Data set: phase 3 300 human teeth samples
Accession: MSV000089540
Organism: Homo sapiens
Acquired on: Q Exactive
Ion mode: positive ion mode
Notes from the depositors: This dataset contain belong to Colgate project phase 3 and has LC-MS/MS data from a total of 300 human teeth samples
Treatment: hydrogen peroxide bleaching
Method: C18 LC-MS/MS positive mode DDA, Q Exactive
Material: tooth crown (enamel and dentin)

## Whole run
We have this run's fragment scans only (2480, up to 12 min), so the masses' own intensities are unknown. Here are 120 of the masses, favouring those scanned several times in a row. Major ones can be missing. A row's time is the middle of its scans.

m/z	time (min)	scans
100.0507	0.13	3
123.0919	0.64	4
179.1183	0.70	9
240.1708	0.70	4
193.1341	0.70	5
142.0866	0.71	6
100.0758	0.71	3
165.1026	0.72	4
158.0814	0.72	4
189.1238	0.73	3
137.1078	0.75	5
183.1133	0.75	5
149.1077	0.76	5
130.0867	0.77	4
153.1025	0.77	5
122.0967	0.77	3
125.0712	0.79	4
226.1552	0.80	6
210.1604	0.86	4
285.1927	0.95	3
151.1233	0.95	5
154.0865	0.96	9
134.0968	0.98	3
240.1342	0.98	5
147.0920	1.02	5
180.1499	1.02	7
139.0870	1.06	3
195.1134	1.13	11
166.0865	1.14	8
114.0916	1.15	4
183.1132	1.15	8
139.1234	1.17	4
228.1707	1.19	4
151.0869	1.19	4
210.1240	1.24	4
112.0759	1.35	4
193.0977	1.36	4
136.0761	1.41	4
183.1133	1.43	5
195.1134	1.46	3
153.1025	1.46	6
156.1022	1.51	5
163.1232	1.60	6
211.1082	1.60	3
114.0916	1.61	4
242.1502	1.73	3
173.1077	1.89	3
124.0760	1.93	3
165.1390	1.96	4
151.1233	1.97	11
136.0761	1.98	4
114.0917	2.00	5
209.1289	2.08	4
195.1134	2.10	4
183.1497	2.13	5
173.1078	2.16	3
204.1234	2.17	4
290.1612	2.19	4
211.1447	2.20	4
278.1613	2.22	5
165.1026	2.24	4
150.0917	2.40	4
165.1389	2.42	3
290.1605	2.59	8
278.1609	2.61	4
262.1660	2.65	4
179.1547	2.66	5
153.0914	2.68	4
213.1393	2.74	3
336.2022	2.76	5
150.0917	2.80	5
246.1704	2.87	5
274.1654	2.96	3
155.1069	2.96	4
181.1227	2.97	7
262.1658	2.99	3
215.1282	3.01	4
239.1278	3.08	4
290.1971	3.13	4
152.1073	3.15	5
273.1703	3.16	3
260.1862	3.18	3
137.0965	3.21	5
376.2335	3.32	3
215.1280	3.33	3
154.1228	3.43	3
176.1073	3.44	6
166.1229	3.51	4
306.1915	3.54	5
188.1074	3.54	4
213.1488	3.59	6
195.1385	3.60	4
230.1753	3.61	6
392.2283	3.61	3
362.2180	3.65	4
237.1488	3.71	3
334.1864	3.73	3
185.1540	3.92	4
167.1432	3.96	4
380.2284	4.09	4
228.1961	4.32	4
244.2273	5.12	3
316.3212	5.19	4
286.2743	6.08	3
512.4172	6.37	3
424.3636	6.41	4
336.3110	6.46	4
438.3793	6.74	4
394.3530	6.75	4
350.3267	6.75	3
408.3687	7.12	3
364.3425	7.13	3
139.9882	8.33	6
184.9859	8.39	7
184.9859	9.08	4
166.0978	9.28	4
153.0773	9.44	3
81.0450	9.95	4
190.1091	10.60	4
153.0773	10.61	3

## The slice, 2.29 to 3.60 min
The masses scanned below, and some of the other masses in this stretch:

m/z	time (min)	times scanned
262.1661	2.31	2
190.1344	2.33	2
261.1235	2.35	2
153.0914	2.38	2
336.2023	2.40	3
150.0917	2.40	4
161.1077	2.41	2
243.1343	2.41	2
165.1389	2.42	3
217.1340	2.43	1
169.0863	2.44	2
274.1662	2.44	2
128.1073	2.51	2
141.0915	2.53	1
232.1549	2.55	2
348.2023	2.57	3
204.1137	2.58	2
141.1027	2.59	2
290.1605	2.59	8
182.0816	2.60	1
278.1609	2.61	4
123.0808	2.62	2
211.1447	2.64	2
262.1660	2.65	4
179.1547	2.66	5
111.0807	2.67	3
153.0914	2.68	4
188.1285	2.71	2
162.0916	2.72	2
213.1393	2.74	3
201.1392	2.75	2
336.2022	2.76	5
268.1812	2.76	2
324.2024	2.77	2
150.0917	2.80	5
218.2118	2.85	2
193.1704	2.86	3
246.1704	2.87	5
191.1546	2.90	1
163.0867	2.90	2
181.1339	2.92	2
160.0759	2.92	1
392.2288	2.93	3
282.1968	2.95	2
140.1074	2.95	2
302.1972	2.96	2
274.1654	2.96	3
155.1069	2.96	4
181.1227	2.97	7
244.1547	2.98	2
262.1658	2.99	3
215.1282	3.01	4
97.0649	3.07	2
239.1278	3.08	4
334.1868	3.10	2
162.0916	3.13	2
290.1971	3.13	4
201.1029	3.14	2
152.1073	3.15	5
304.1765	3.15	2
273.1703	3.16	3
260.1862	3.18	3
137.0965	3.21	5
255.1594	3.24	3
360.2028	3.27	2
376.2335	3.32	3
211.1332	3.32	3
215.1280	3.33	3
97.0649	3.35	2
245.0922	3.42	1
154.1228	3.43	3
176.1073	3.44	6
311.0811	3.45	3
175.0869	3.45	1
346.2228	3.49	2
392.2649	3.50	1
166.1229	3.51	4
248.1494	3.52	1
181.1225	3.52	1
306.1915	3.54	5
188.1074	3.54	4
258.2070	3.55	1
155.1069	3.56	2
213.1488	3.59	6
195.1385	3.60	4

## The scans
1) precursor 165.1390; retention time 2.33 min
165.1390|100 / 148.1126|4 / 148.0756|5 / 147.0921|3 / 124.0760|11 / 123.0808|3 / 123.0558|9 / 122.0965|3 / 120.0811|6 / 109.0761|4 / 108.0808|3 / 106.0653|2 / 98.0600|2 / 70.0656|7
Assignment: Ion formula probably C10H17N2+.

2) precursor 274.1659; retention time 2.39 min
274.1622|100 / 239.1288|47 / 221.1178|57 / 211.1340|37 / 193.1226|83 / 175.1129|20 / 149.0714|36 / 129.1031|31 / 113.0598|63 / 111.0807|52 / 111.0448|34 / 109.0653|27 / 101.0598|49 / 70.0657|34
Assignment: Precursor loses H2O + NH3 to 239.1288. Formula candidates: C13H24NO5+ 0.77. The first would be C13H23NO5 as [M+H]+. Under C13H24NO5+: assigned product ions: 239.1288 C13H19O4+, 221.1178 C13H17O3+, 211.1340 C12H19O3+, 193.1226 C12H17O2+, 175.1129 C12H15O+, 113.0598 C6H9O2+, 111.0807 C7H11O+, 111.0448 C6H7O2+, 109.0653 C7H9O+, 101.0598 C5H9O2+, 70.0657 C4H8N+.

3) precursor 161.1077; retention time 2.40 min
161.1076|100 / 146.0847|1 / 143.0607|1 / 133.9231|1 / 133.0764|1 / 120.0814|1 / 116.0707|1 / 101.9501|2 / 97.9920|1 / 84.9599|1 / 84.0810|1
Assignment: The ion is C10H13N2+. A better scan would help confirm this.

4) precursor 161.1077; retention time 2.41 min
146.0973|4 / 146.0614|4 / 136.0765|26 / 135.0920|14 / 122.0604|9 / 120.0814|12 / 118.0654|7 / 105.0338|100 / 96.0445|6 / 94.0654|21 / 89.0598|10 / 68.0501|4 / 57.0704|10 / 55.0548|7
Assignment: Ion formula probably C10H13N2+. A better scan would help confirm this. Much of the strong signal is not assigned to this ion.

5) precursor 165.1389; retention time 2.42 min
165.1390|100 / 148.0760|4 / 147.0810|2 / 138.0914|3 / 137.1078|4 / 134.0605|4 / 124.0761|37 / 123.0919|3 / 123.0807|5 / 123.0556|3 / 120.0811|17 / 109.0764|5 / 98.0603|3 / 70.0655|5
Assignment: Ion formula probably C10H17N2+.

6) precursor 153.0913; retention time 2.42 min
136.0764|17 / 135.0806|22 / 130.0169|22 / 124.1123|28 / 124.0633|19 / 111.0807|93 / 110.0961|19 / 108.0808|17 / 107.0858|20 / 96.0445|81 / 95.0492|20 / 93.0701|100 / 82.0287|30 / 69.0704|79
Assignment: Precursor loses H2O to 135.0806, C2H2O to 111.0807, CH2O2 to 107.0858, C2H4O2 to 93.0701. Low-mass fragments fit 135.0806 C9H11O+, 111.0807 C7H11O+, 108.0808 C7H10N+, 107.0858 C8H11+, 96.0445 C5H6NO+, 95.0492 C6H7O+, 93.0701 C7H9+, 82.0287 C4H4NO+, 69.0704 C5H9+.

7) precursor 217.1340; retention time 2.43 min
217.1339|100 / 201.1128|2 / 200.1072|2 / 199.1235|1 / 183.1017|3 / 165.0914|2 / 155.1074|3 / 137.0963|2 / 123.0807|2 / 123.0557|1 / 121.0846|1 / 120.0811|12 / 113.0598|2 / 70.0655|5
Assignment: Ion formula probably C13H17N2O+. (p = 0.88).
Peak assignments:
70.0655 = C4H8N+
120.0811 = C8H10N+ (C5H7NO lost)
123.0557 = C6H7N2O+ (C7H10 lost)
137.0963 = C9H13O+ (C4H4N2 lost)
199.1235 = C13H15N2+ (H2O lost)
200.1072 = C13H14NO+ (NH3 lost)
217.1339 = precursor

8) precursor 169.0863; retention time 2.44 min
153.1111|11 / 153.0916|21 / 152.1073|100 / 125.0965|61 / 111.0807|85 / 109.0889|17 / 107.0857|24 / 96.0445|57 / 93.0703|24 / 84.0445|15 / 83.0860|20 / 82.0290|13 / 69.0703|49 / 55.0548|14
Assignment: The ion is C9H13O3+. (p = 0.99).
Peak assignments:
55.0548 = C4H7+
69.0703 = C5H9+
83.0860 = C6H11+ (C3H2O3 lost)
93.0703 = C7H9+ (C2H4O3 lost)
107.0857 = C8H11+ (CH2O3 lost)
111.0807 = C7H11O+ (C2H2O2 lost)
125.0965 = C8H13O+ (CO2 lost)

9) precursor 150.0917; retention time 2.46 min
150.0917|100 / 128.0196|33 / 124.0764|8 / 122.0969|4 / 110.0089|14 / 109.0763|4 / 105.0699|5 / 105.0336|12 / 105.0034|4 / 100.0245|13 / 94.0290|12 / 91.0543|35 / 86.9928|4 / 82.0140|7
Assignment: C9H12NO+; most likely C9H11NO as [M+H]+. No structure assigned. (p = 0.77).
Ranked candidates for C9H11NO [M+H]+:
N-Methyl-2-phenylacetamide, CNC(=O)Cc1ccccc1 (0.14)
N-benzylacetamide, CC(=O)NCc1ccccc1 (0.07)
something else (0.79)
Peak assignments:
91.0543 = C7H7+ (C2H5NO lost)
94.0290 = C5H4NO+ (C4H8 lost)
105.0336 = C7H5O+ (C2H7N lost)
105.0699 = C8H9+ (CH3NO lost)
122.0969 = C8H12N+ (CO lost)
124.0764 = C7H10NO+ (C2H2 lost)
150.0917 = precursor

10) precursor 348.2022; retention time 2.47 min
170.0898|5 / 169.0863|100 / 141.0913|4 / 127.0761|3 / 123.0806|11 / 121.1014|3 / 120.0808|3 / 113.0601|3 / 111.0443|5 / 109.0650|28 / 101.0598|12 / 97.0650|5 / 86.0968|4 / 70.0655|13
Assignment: C16H30NO7+; most likely C16H26O7 as [M+NH4]+. No structure assigned. (p = 0.79).
Peak assignments:
97.0650 = C6H9O+
101.0598 = C5H9O2+
109.0650 = C7H9O+
111.0443 = C6H7O2+
141.0913 = C8H13O2+
169.0863 = C9H13O3+

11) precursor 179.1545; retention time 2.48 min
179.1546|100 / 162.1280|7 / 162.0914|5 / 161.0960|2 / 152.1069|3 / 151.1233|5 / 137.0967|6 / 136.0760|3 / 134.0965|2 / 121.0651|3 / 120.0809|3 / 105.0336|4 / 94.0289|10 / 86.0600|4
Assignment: Ion formula probably C11H19N2+.

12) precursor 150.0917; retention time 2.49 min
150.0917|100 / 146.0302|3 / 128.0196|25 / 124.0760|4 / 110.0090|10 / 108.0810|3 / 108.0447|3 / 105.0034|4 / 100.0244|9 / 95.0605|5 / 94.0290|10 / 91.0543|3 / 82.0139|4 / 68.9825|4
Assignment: Ion formula probably C9H12NO+.

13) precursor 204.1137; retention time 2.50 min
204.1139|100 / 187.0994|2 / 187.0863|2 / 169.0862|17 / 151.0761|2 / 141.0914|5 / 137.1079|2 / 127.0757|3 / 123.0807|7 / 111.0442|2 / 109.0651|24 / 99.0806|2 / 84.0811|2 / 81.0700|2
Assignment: Ion formula probably C11H14N3O+. A better scan would help confirm this. (p = 0.84).
Peak assignments:
81.0700 = C6H9+
84.0811 = C5H10N+
99.0806 = C6H11O+
109.0651 = C7H9O+ (C4H5N3 lost)
137.1079 = C8H13N2+ (C3HNO lost)
187.0863 = C11H11N2O+ (NH3 lost)
204.1139 = precursor

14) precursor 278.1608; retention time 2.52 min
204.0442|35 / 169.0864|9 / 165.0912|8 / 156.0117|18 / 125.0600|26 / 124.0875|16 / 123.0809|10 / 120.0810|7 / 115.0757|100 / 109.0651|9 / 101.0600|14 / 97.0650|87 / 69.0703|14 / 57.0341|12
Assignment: Ion formula probably C12H24NO6+. (p = 0.76).
Peak assignments:
57.0341 = C3H5O+
69.0703 = C5H9+
97.0650 = C6H9O+
101.0600 = C5H9O2+
109.0651 = C7H9O+
115.0757 = C6H11O2+
125.0600 = C7H9O2+
165.0912 = C10H13O2+
169.0864 = C9H13O3+

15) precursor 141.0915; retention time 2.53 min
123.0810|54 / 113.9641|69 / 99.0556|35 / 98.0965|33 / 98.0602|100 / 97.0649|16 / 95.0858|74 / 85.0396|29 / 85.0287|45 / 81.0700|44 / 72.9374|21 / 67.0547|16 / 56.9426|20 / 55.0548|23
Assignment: Precursor loses CH2O2 to 95.0858, C4H8 to 85.0287, C2H4O2 to 81.0700. Low-mass fragments fit 99.0556 C4H7N2O+, 98.0602 C5H8NO+, 97.0649 C6H9O+, 95.0858 C7H11+, 85.0396 C3H5N2O+, 85.0287 C4H5O2+, 81.0700 C6H9+, 67.0547 C5H7+, 55.0548 C4H7+.

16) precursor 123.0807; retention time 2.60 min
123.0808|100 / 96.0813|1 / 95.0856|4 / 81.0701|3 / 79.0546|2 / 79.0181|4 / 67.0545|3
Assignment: C8H11O+; most likely C8H10O as [M+H]+. No structure assigned. (p = 0.85).
Ranked candidates for C8H10O [M+H]+:
2-Phenylethanol, OCCc1ccccc1 (0.07)
2-Methylbenzyl alcohol, Cc1ccccc1CO (0.04)
2,6-Xylenol, Cc1cccc(C)c1O (0.04)
1-Phenylethanol, CC(O)c1ccccc1 (0.03)
something else (0.82)
Peak assignments:
67.0545 = C5H7+ (C3H4O lost)
79.0181 = C5H3O+ (C3H8 lost)
79.0546 = C6H7+ (C2H4O lost)
81.0701 = C6H9+ (C2H2O lost)
95.0856 = C7H11+ (CO lost)

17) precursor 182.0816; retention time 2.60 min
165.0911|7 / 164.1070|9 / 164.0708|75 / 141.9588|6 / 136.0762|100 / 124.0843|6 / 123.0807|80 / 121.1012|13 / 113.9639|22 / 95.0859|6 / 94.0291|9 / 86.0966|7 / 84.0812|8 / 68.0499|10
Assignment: C9H12NO3+; most likely C9H11NO3 as [M+H]+. No structure assigned. (p = 0.85).
Peak assignments:
68.0499 = C4H6N+
84.0812 = C5H10N+ (C4H2O3 lost)
94.0291 = C5H4NO+ (C4H8O2 lost)
95.0859 = C7H11+ (C2HNO3 lost)
136.0762 = C8H10NO+ (CH2O2 lost)
164.0708 = C9H10NO2+ (H2O lost)

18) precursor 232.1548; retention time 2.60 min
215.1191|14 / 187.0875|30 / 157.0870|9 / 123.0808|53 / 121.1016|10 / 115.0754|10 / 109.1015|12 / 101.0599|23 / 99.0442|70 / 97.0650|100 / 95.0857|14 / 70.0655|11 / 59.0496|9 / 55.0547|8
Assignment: Formula candidates: C11H22NO4+ 0.54. Under C11H22NO4+: assigned ions: 157.0870 C8H13O3+, 121.1016 C9H13+, 115.0754 C6H11O2+, 109.1015 C8H13+, 101.0599 C5H9O2+, 99.0442 C5H7O2+, 97.0650 C6H9O+, 95.0857 C7H11+, 70.0655 C4H8N+, 59.0496 C3H7O+, 55.0547 C4H7+.

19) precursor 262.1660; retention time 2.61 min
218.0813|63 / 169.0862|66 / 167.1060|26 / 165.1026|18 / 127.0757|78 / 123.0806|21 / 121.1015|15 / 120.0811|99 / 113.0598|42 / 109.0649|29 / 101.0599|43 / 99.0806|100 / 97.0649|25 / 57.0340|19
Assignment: The ion is C12H24NO5+. A better scan would help confirm this. (p = 0.92).
Peak assignments:
57.0340 = C3H5O+
97.0649 = C6H9O+
99.0806 = C6H11O+
101.0599 = C5H9O2+
109.0649 = C7H9O+
113.0598 = C6H9O2+
121.1015 = C9H13+
127.0757 = C7H11O2+
169.0862 = C9H13O3+

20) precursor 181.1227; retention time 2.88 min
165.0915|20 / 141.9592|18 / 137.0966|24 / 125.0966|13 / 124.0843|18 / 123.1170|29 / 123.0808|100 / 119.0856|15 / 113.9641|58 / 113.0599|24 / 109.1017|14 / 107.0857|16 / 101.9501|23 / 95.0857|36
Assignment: C11H17O2+; most likely C11H16O2 as [M+H]+. No structure assigned. A better scan would help confirm this. (p = 0.90).
Ranked candidates for C11H16O2 [M+H]+:
3,4,4-trimethyl-5-(2-oxopropyl)cyclopent-2-en-1-one, CC(=O)CC1C(=O)C=C(C)C1(C)C (0.06)
3-methyl-2-(3-oxobutyl)cyclohex-2-en-1-one, CC(=O)CCC1=C(C)CCCC1=O (0.05)
something else (0.89)
Peak assignments:
95.0857 = C7H11+ (C4H6O2 lost)
107.0857 = C8H11+ (C3H6O2 lost)
109.1017 = C8H13+ (C3H4O2 lost)
113.0599 = C6H9O2+ (C5H8 lost)
119.0856 = C9H11+ (C2H6O2 lost)
123.1170 = C9H15+ (C2H2O2 lost)
125.0966 = C8H13O+ (C3H4O lost)
137.0966 = C9H13O+ (C2H4O lost)
165.0915 = C10H13O2+ (CH4 lost)

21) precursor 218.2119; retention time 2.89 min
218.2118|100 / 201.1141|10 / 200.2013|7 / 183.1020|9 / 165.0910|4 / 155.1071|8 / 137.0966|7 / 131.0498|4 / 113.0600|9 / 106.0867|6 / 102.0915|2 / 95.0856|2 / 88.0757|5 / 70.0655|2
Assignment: The ion is C12H28NO2+.

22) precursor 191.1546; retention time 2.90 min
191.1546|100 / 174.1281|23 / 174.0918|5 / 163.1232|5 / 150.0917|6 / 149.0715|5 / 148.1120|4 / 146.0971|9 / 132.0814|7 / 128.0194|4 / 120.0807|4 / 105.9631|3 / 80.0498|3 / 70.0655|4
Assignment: The ion is C12H19N2+. (p = 0.97).
Peak assignments:
70.0655 = C4H8N+
80.0498 = C5H6N+
120.0807 = C8H10N+ (C4H9N lost)
132.0814 = C9H10N+ (C3H9N lost)
146.0971 = C10H12N+ (C2H7N lost)
148.1120 = C10H14N+ (C2H5N lost)
163.1232 = C10H15N2+ (C2H4 lost)
174.1281 = C12H16N+ (NH3 lost)
191.1546 = precursor

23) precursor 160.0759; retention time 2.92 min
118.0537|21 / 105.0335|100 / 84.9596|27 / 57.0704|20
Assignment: The ion is C10H10NO+. (p = 0.93).
Peak assignments:
105.0335 = C7H5O+ (C3H5N lost)

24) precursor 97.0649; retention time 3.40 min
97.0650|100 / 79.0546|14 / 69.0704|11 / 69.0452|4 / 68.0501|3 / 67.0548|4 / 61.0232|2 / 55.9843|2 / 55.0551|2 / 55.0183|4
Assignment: C6H9O+; most likely C6H8O as [M+H]+. No structure assigned. (p = 0.85).
Ranked candidates for C6H8O [M+H]+:
2-cyclohexen-1-one, O=C1C=CCCC1 (0.13)
3-methyl-2-cyclopenten-1-one, CC1=CC(=O)CC1 (0.11)
CC1=CCCC1=O (0.06)
something else (0.70)
Peak assignments:
55.0183 = C3H3O+ (C3H6 lost)
55.0551 = C4H7+ (C2H2O lost)
67.0548 = C5H7+ (CH2O lost)
69.0704 = C5H9+ (CO lost)
79.0546 = C6H7+ (H2O lost)
97.0650 = precursor

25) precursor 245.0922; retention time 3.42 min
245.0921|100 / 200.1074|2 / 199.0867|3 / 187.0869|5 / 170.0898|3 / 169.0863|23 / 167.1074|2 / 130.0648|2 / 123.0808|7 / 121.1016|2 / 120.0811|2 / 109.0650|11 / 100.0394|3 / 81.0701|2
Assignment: The ion is C13H13N2O3+.

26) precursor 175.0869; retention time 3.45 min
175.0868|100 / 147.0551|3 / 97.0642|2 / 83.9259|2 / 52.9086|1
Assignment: C10H11N2O+; most likely C10H10N2O as [M+H]+. No structure assigned. (p = 0.90).
Ranked candidates for C10H10N2O [M+H]+:
6-ethoxycinnoline, CCOc1ccc2nnccc2c1 (0.09)
3-ethoxy-1,5-naphthyridine, CCOc1cnc2cccnc2c1 (0.06)
1-ethylquinazolin-4-one, CCn1cnc(=O)c2ccccc21 (0.06)
something else (0.79)
Peak assignments:
97.0642 = C6H9O+ (C4H2N2 lost)
147.0551 = C8H7N2O+ (C2H4 lost)
175.0868 = precursor

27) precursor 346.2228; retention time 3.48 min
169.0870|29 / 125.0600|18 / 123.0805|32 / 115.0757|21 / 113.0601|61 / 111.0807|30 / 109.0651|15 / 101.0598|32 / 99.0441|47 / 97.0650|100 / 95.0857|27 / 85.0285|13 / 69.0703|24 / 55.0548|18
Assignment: C17H32NO6+; most likely C17H28O6 as [M+NH4]+. No structure assigned. (p = 0.88).
Peak assignments:
55.0548 = C4H7+
69.0703 = C5H9+
85.0285 = C4H5O2+
95.0857 = C7H11+
97.0650 = C6H9O+
99.0441 = C5H7O2+
101.0598 = C5H9O2+
109.0651 = C7H9O+
111.0807 = C7H11O+
113.0601 = C6H9O2+
115.0757 = C6H11O2+
125.0600 = C7H9O2+
169.0870 = C9H13O3+

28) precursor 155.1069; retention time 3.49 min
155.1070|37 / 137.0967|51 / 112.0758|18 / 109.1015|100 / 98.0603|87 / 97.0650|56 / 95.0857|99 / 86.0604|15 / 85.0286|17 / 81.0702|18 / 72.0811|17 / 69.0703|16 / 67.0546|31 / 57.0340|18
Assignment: Precursor loses H2O to 137.0967, CH2O2 to 109.1015, C2H4O2 to 95.0857. Low-mass fragments fit 137.0967 C9H13O+, 112.0758 C6H10NO+, 109.1015 C8H13+, 98.0603 C5H8NO+, 97.0650 C6H9O+, 95.0857 C7H11+, 86.0604 C4H8NO+, 85.0286 C4H5O2+, 81.0702 C6H9+, 69.0703 C5H9+, 67.0546 C5H7+, 57.0340 C3H5O+.

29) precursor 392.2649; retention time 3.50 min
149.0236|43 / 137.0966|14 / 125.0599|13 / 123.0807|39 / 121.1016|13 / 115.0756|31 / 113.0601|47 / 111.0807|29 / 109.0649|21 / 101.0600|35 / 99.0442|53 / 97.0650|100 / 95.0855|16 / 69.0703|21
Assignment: C19H38NO7+; most likely C19H34O7 as [M+NH4]+. No structure assigned. (p = 0.88).
Peak assignments:
69.0703 = C5H9+
95.0855 = C7H11+
97.0650 = C6H9O+
99.0442 = C5H7O2+
101.0600 = C5H9O2+
109.0649 = C7H9O+
111.0807 = C7H11O+
113.0601 = C6H9O2+
115.0756 = C6H11O2+
121.1016 = C9H13+
125.0599 = C7H9O2+
137.0966 = C9H13O+
149.0236 = C8H5O3+

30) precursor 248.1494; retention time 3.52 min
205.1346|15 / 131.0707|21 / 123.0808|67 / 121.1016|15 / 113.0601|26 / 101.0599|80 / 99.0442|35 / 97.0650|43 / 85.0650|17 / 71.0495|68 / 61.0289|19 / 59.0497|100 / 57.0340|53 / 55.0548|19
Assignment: C11H22NO5+; most likely C11H18O5 as [M+NH4]+. No structure assigned. (p = 0.89).
Peak assignments:
55.0548 = C4H7+
57.0340 = C3H5O+
59.0497 = C3H7O+
61.0289 = C2H5O2+
71.0495 = C4H7O+
85.0650 = C5H9O+
97.0650 = C6H9O+
99.0442 = C5H7O2+
101.0599 = C5H9O2+
113.0601 = C6H9O2+
121.1016 = C9H13+
131.0707 = C6H11O3+

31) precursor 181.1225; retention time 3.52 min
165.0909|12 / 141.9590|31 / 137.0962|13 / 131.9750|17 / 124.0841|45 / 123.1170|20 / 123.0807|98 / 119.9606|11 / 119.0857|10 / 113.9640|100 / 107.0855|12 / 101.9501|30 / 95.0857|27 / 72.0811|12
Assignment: The ion is C11H17O2+. A better scan would help confirm this. Much of the strong signal is not assigned to this ion.

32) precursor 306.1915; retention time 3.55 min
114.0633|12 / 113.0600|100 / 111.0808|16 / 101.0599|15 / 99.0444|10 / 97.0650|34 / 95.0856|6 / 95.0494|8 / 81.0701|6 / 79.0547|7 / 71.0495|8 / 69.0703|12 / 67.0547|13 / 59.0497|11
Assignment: C14H28NO6+; most likely C14H24O6 as [M+NH4]+. No structure assigned. (p = 0.78).
Peak assignments:
59.0497 = C3H7O+
67.0547 = C5H7+
69.0703 = C5H9+
71.0495 = C4H7O+
79.0547 = C6H7+
81.0701 = C6H9+
95.0494 = C6H7O+
95.0856 = C7H11+
97.0650 = C6H9O+
99.0444 = C5H7O2+
101.0599 = C5H9O2+
111.0808 = C7H11O+
113.0600 = C6H9O2+

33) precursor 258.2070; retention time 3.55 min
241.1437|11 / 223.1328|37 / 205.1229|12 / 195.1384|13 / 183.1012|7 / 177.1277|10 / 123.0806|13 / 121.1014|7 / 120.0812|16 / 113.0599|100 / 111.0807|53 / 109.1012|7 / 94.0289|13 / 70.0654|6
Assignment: Ion formula probably C14H28NO3+. A better scan would help confirm this. (p = 0.73).
Peak assignments:
70.0654 = C4H8N+
94.0289 = C5H4NO+
109.1012 = C8H13+
111.0807 = C7H11O+
113.0599 = C6H9O2+
120.0812 = C8H10N+
121.1014 = C9H13+
177.1277 = C12H17O+
195.1384 = C12H19O2+

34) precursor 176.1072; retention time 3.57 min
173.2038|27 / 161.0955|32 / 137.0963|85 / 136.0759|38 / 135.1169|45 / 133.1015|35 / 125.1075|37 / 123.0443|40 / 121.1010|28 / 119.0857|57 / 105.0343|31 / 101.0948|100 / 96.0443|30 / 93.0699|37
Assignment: Ion formula probably C11H14NO+. (p = 0.56).
Peak assignments:
93.0699 = C7H9+ (C4H5NO lost)
96.0443 = C5H6NO+ (C6H8 lost)
105.0343 = C7H5O+ (C4H9N lost)
119.0857 = C9H11+ (C2H3NO lost)
121.1010 = C9H13+ (C2HNO lost)
133.1015 = C10H13+ (HNCO lost)
136.0759 = C8H10NO+ (C3H4 lost)
137.0963 = C9H13O+ (C2HN lost)

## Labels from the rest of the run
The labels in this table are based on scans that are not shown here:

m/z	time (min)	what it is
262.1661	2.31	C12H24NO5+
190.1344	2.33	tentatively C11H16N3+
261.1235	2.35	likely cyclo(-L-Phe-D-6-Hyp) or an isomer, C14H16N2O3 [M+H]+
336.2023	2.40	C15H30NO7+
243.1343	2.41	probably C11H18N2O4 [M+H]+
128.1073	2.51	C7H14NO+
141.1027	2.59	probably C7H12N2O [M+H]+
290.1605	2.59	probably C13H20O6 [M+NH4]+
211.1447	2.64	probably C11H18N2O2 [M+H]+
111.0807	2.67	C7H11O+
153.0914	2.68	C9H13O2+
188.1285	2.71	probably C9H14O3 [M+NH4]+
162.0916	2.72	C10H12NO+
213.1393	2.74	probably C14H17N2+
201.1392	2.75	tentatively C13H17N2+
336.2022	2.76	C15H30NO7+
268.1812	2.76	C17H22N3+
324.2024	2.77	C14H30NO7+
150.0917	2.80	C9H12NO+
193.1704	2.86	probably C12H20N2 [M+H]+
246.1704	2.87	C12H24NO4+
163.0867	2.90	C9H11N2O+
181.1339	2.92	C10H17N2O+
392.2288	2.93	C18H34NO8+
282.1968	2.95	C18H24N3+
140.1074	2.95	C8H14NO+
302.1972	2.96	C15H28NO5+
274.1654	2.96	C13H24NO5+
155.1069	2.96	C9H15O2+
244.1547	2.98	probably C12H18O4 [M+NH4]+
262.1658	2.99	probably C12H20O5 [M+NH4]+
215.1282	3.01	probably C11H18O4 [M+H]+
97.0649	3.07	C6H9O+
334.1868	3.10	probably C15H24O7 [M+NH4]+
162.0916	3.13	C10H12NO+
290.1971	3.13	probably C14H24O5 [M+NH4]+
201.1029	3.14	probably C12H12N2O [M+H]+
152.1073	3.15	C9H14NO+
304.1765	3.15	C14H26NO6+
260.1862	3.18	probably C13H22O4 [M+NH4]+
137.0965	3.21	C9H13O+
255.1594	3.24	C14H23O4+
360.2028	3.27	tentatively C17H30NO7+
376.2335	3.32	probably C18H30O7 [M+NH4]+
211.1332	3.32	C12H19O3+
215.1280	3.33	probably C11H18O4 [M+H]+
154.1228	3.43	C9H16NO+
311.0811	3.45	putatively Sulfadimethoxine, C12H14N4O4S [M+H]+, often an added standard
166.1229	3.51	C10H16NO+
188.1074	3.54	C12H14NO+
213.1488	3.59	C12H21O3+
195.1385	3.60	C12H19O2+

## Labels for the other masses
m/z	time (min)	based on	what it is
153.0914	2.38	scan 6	unlabelled
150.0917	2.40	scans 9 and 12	probably C9H11NO [M+H]+
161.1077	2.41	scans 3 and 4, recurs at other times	probably C10H13N2+ (perhaps background, or a peak's tail)
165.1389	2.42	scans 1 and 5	tentatively C10H17N2+
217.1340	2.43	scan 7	tentatively C13H17N2O+
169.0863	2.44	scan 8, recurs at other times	C9H13O3+ (perhaps background, or a peak's tail)
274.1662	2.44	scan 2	unlabelled
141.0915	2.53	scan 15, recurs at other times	unlabelled (perhaps background, or a peak's tail)
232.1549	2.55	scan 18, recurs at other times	unlabelled (perhaps background, or a peak's tail)
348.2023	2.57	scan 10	probably C16H26O7 [M+NH4]+
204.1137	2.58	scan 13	tentatively C11H14N3O+
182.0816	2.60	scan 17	probably C9H11NO3 [M+H]+
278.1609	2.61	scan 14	tentatively C12H24NO6+
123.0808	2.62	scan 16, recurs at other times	probably C8H10O [M+H]+ (perhaps background, or a peak's tail)
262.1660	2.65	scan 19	probably C12H24NO5+
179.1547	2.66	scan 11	tentatively C11H19N2+
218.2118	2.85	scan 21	probably C12H28NO2+
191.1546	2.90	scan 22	C12H19N2+
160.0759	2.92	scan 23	C10H10NO+
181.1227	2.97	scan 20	probably C11H16O2 [M+H]+
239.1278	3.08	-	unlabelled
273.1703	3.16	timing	probably [M+H]+ of the molecule that gives 290.1971 (C14H24O5)
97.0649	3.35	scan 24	probably C6H8O [M+H]+
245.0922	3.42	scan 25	probably C13H13N2O3+
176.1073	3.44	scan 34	tentatively C11H14NO+
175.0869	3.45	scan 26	probably C10H10N2O [M+H]+
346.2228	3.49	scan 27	probably C17H28O6 [M+NH4]+
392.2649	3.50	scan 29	probably C19H34O7 [M+NH4]+
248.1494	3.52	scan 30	probably C11H18O5 [M+NH4]+
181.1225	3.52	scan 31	probably C11H17O2+ (the spectrum may be mixed)
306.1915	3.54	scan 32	probably C14H24O6 [M+NH4]+
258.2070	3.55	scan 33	tentatively C14H28NO3+
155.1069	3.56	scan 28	unlabelled

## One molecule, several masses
- At 3.13 min, 2 masses probably come from one molecule, C14H24O5: 290.1971 [M+NH4]+ and 273.1703 [M+H]+.